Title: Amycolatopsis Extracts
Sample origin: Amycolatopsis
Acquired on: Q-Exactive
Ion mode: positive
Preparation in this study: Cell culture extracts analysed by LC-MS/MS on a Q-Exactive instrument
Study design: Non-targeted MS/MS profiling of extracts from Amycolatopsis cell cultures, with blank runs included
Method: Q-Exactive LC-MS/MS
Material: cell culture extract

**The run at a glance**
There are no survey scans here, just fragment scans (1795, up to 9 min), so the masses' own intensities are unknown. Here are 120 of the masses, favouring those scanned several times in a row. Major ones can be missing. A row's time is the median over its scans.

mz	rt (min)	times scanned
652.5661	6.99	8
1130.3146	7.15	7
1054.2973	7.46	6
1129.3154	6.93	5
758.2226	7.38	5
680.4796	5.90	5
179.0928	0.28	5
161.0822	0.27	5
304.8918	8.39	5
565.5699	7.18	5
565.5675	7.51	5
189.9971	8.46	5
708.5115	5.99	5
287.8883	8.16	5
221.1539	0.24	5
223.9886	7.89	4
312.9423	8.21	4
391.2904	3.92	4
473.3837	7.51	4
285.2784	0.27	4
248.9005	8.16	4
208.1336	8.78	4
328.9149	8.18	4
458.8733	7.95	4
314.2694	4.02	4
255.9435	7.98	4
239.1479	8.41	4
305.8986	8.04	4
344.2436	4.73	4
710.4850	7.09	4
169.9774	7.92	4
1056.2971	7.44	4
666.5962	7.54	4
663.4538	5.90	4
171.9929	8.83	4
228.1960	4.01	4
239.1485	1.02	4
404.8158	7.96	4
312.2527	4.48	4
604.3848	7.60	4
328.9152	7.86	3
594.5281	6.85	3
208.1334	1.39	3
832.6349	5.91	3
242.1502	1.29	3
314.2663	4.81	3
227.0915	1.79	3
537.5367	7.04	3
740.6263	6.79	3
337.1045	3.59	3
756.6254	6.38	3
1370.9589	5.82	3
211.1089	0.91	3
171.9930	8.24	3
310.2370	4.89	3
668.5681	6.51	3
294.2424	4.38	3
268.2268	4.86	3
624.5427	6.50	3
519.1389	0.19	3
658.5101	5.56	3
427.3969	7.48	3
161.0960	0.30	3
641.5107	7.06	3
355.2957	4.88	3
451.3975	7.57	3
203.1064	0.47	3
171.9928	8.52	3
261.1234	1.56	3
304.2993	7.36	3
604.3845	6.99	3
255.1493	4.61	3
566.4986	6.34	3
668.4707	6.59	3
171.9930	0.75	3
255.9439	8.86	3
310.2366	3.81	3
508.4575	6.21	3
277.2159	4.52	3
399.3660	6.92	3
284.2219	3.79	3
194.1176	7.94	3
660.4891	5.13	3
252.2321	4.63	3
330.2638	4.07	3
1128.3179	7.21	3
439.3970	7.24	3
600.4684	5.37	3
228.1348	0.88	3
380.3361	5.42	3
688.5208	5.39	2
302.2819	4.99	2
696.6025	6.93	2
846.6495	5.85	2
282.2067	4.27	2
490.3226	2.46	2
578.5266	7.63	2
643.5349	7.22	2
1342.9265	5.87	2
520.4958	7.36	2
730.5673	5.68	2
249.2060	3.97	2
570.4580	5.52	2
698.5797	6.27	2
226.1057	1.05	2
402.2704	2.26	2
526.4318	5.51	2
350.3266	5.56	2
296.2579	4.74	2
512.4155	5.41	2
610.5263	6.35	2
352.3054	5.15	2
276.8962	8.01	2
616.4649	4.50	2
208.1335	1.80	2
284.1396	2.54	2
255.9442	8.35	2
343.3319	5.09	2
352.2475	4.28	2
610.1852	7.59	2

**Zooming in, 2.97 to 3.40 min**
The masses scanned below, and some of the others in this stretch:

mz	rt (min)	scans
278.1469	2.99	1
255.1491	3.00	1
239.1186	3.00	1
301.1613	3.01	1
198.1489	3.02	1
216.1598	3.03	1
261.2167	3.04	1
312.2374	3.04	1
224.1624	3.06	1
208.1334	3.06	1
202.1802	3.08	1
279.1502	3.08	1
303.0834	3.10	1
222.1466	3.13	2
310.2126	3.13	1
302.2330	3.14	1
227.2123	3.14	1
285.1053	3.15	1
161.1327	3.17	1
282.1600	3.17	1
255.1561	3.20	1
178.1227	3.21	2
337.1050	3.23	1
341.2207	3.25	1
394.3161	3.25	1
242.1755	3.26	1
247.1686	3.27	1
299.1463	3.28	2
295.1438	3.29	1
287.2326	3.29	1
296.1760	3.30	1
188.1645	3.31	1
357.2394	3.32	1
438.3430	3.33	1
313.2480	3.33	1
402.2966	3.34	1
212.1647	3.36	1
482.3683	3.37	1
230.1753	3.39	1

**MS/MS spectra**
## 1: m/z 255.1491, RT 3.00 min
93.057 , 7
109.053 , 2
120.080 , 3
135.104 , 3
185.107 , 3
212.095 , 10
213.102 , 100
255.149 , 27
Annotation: Ion formula C16H19N2O+; adduct and structure open.

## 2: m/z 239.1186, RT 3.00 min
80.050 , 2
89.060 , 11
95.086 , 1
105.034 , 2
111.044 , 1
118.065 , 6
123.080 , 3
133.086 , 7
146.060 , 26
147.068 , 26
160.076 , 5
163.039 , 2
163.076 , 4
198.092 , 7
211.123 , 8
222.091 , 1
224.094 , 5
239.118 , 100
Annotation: Peaks explained: 211.123 C14H15N2+, 198.092 C13H12NO+, 146.060 C9H8NO+, 118.065 C8H8N+. C15H15N2O+; most likely C15H14N2O as [M+H]+. No structure assigned.
Candidates for C15H14N2O [M+H]+, with the chance of each:
1-methyl-3-(pyridin-4-ylmethyl)-3H-indol-2-one, CN1C(=O)C(Cc2ccncc2)c2ccccc21 0.10
1-methyl-3-(pyridin-3-ylmethyl)-3H-indol-2-one, CN1C(=O)C(Cc2cccnc2)c2ccccc21 0.03
other 0.87

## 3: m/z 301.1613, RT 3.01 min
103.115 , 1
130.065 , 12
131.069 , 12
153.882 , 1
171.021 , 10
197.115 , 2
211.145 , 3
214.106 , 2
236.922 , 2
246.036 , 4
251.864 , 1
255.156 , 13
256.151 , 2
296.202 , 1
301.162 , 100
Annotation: Losses from the precursor: CH2O2 to 255.156.

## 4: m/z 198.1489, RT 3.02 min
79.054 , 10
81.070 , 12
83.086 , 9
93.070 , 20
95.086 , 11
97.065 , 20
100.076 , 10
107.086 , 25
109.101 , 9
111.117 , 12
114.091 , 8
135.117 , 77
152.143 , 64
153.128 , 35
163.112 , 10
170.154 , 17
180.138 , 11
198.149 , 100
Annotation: Fragment formulas: 153.128 C10H17O+, 152.143 C10H18N+, 135.117 C10H15+, 107.086 C8H11+, 97.065 C6H9O+, 93.070 C7H9+. Ion formula C11H20NO2+; adduct and structure open.

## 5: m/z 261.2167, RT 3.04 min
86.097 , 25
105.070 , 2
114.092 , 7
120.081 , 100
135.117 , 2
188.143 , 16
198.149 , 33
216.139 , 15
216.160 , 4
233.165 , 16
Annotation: Ion formula C13H29N2O3+; adduct and structure open. A better scan would help confirm this.
Candidates for C13H25NO3 [M+NH4]+, with the chance of each:
CN(C)C(=O)CCCCCCCCCC(=O)O (in silico) 0.14
11-(ethylamino)-11-oxoundecanoic acid, CCNC(=O)CCCCCCCCCC(=O)O 0.04
other 0.82

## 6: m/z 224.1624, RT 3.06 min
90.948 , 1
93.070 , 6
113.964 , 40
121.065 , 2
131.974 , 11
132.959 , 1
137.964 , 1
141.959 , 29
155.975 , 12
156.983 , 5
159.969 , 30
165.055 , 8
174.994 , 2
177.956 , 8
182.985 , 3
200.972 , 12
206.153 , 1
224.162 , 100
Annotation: Ion formula C11H23NNaO2+; adduct and structure open. This ion alone may not settle the call. Some main peaks are unassigned, so the spectrum may be mixed.

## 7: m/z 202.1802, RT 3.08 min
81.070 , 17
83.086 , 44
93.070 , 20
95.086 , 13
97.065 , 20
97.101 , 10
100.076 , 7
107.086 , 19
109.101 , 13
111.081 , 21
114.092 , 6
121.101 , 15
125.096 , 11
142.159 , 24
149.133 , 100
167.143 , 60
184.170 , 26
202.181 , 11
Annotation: Peaks explained: 167.143 C11H19O+, 149.133 C11H17+. Ion formula C11H24NO2+; adduct and structure open.

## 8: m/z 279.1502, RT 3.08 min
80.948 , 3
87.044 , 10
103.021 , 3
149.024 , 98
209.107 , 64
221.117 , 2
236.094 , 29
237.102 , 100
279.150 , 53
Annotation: Losses from the precursor: C3H6 to 237.102.

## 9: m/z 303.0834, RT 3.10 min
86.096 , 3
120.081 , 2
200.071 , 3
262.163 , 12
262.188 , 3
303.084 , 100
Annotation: Fragments with one fitting formula: 86.096 C5H12N+. Possible markers: 86.096 (leucine or isoleucine immonium).

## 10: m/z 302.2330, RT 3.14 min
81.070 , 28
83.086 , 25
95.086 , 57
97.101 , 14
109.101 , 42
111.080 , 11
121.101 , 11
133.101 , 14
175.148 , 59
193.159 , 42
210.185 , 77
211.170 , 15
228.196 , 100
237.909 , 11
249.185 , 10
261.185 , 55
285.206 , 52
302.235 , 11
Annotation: Fragment formulas: 228.196 C13H26NO2+, 210.185 C13H24NO+. Ion formula C16H32NO4+; adduct and structure open.

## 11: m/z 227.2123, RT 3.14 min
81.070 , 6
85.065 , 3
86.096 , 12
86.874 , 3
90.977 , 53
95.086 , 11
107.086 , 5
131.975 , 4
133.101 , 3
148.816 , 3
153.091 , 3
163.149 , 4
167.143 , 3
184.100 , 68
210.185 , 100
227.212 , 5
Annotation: Losses from the precursor: NH3 to 210.185. Fragments: 210.185 C13H24NO+, 95.086 C7H11+, 86.096 C5H12N+. Ion formula probably C13H27N2O+.

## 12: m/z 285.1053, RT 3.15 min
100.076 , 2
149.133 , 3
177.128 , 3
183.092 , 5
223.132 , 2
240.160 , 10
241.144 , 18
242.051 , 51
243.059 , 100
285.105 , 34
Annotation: Ion formula probably C16H17N2OS+.

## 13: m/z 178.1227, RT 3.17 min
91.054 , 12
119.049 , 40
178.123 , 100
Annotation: Losses from the precursor: C3H9N to 119.049. Fragment formulas: 119.049 C8H7O+, 91.054 C7H7+. Ion formula C11H16NO+; adduct and structure open.

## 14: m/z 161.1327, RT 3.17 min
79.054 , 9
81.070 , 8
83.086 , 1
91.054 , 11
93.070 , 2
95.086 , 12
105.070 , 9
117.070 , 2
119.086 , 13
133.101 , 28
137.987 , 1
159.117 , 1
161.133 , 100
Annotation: Fragment formulas: 133.101 C10H13+, 119.086 C9H11+, 95.086 C7H11+, 91.054 C7H7+. Ion formula C12H17+; adduct and structure open.

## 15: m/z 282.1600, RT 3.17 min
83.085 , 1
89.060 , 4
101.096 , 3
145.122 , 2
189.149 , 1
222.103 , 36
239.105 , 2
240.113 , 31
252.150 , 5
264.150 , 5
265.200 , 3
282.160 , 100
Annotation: C17H20N3O+; most likely C17H19N3O as [M+H]+. No structure assigned.

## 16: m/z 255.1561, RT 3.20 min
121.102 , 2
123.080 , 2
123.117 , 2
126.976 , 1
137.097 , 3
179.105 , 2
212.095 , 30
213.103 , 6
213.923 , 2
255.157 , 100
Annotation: Ion formula probably C12H24NaO4+. This ion alone may not settle the call.

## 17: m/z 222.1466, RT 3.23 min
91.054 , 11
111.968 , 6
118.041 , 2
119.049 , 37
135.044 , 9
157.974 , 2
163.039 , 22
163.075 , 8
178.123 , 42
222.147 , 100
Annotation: Ion formula probably C11H21NNaO2+.

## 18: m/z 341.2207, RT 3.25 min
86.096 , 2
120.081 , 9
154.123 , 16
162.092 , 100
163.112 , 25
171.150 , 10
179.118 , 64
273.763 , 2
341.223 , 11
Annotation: Fragment formulas: 179.118 C10H15N2O+, 163.112 C11H15O+, 162.092 C10H12NO+, 154.123 C9H16NO+. C21H29N2O2+; most likely C21H28N2O2 as [M+H]+. No structure assigned. Likely class: Benzene and substituted derivatives.

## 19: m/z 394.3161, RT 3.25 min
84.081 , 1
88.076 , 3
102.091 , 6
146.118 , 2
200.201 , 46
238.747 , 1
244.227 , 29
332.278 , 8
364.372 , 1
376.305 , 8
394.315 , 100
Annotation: Fragment formulas: 376.305 C20H42NO5+, 244.227 C14H30NO2+, 200.201 C12H26NO+. C20H44NO6+; most likely C20H43NO6 as [M+H]+. No structure assigned.

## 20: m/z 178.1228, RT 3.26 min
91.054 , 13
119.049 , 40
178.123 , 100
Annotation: Losses from the precursor: C3H9N to 119.049. Assigned product ions: 119.049 C8H7O+, 91.054 C7H7+. Ion formula C11H16NO+; adduct and structure open.
Candidates for C11H16NO [M]+, with the chance of each:
trimethyl(phenacyl)azanium, C[N+](C)(C)CC(=O)c1ccccc1 0.28
(2-formylphenyl)methyl-trimethylazanium, C[N+](C)(C)Cc1ccccc1C=O 0.18
[(E)-2-(4-hydroxyphenyl)ethenyl]-trimethylazanium, C[N+](C)(C)C=Cc1ccc(O)cc1 0.13
trimethyl-(4-methylbenzoyl)azanium, Cc1ccc(C(=O)[N+](C)(C)C)cc1 0.05
other 0.36

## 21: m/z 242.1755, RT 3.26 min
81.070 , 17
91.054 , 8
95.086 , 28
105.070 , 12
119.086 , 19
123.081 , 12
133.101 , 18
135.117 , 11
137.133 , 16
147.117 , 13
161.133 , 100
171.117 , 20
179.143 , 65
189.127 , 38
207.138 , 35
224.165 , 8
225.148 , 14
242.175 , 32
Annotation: Fragments: 207.138 C13H19O2+, 189.127 C13H17O+, 179.143 C12H19O+, 171.117 C13H15+, 161.133 C12H17+, 95.086 C7H11+. Ion formula C13H24NO3+; adduct and structure open.

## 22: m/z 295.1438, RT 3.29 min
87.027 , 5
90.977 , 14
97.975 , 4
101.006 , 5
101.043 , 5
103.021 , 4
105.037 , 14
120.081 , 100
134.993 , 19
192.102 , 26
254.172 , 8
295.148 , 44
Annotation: Peaks explained: 192.102 C11H14NO2+, 120.081 C8H10N+. C18H19N2O2+; most likely C18H18N2O2 as [M+H]+. No structure assigned.

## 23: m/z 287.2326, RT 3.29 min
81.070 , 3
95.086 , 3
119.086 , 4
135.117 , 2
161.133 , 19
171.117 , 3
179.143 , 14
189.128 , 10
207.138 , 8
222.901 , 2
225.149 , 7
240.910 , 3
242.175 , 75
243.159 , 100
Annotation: Losses from the precursor: C2H7N to 242.175. Ion formula C15H31N2O3+; adduct and structure open. A better scan would help confirm this. Some main peaks are unassigned, so the spectrum may be mixed.

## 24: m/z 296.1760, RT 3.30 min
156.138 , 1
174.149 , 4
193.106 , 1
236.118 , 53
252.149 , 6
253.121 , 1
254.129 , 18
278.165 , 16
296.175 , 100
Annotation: Fragment formulas: 278.165 C18H20N3+, 254.129 C15H16N3O+, 252.149 C16H18N3+, 236.118 C15H14N3+. C18H22N3O+; most likely C18H21N3O as [M+H]+. No structure assigned.

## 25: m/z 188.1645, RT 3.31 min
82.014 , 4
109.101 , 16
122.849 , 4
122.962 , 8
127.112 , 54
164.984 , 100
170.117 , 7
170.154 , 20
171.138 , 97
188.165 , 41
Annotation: Losses from the precursor: NH3 to 171.138, H2O to 170.154. Assigned ions: 171.138 C10H19O2+, 127.112 C8H15O+. Ion formula C10H22NO2+; adduct and structure open.

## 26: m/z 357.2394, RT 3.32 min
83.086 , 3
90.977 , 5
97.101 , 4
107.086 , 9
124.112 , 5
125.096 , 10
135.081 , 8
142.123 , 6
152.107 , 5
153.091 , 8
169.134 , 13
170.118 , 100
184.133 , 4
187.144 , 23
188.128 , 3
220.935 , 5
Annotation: Assigned product ions: 187.144 C9H19N2O2+, 170.118 C9H16NO2+, 169.134 C9H17N2O+. C18H33N2O5+; most likely C18H32N2O5 as [M+H]+. No structure assigned.
Candidates for C18H32N2O5 [M+H]+, with the chance of each:
NC(=O)CCCCCCCC(=O)NC(=O)CCCCCCCC(=O)O (in silico) 0.19
other 0.81

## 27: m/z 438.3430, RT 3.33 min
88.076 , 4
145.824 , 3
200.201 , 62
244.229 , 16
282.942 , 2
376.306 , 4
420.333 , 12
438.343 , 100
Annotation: Fragment formulas: 420.333 C22H46NO6+, 200.201 C12H26NO+. Best formula C22H47NO7 as [M+H]+; not identified further.

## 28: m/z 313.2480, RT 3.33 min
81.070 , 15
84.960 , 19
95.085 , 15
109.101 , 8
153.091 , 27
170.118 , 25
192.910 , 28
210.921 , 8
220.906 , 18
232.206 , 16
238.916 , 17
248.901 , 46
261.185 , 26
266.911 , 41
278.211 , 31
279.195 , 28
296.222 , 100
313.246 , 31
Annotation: Losses from the precursor: NH3 to 296.222, H2O + NH3 to 278.211. Ion formula probably C17H33N2O3+.

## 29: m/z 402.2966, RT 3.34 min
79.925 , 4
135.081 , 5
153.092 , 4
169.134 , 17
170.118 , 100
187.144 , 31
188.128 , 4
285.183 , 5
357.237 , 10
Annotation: Ion formula probably C20H40N3O5+. This ion alone may not settle the call.

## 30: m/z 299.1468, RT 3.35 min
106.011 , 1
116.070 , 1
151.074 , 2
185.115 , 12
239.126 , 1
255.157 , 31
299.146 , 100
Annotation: Losses from the precursor: CO2 to 255.157. Assigned product ions: 255.157 C12H24NaO4+, 185.115 C8H18NaO3+. Ion formula probably C13H24NaO6+.

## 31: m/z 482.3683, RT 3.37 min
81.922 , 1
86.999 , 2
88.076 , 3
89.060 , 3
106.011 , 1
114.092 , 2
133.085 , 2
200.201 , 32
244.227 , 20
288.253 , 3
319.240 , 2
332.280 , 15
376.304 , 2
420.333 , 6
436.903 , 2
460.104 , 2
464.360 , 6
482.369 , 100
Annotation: Ion formula probably C24H52NO8+.

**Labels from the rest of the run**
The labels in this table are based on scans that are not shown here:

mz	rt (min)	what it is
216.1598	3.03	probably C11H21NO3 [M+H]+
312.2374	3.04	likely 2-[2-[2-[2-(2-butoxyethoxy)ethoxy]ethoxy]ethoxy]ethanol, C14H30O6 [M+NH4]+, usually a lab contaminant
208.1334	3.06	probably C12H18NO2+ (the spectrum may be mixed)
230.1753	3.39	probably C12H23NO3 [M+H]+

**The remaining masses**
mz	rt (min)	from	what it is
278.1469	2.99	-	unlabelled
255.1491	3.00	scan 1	C16H19N2O+
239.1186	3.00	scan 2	probably C15H14N2O [M+H]+
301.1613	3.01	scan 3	unlabelled
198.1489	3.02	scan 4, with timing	probably [M+H-H2O]+ of the molecule that gives 216.1598 (C11H21NO3)
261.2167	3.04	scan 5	probably C13H29N2O3+
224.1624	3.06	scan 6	probably C11H23NNaO2+ (the spectrum may be mixed)
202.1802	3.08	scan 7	C11H24NO2+
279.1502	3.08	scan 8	unlabelled
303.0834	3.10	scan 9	unlabelled
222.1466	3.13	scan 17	tentatively C11H21NNaO2+
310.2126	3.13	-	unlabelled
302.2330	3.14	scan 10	C16H32NO4+
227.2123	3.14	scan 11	tentatively C13H27N2O+
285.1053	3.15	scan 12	tentatively C16H17N2OS+
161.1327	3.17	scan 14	C12H17+
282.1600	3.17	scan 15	probably C17H19N3O [M+H]+
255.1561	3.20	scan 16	tentatively C12H24NaO4+
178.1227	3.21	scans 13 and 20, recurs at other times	C11H16NO+ (perhaps background, or a peak's tail)
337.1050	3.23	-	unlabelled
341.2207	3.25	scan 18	probably C21H28N2O2 [M+H]+
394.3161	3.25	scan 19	probably C20H43NO6 [M+H]+
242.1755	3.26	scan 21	C13H24NO3+
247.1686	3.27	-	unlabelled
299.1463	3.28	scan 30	tentatively C13H24NaO6+
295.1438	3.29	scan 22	probably C18H18N2O2 [M+H]+
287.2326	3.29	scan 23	probably C15H31N2O3+ (the spectrum may be mixed)
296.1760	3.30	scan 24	probably C18H21N3O [M+H]+
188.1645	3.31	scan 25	C10H22NO2+
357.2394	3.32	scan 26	probably C18H32N2O5 [M+H]+
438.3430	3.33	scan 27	probably C22H47NO7 [M+H]+
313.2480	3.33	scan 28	tentatively C17H33N2O3+
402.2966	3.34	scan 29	tentatively C20H40N3O5+
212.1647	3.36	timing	probably [M+H-H2O]+ of the molecule that gives 230.1753 (C12H23NO3)
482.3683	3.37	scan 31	tentatively C24H52NO8+

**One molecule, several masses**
- At 3.03 min, 2 masses probably come from one molecule, C11H21NO3: 216.1598 [M+H]+ and 198.1489 [M+H-H2O]+.
- At 3.39 min, 2 masses probably come from one molecule, C12H23NO3: 230.1753 [M+H]+ and 212.1647 [M+H-H2O]+.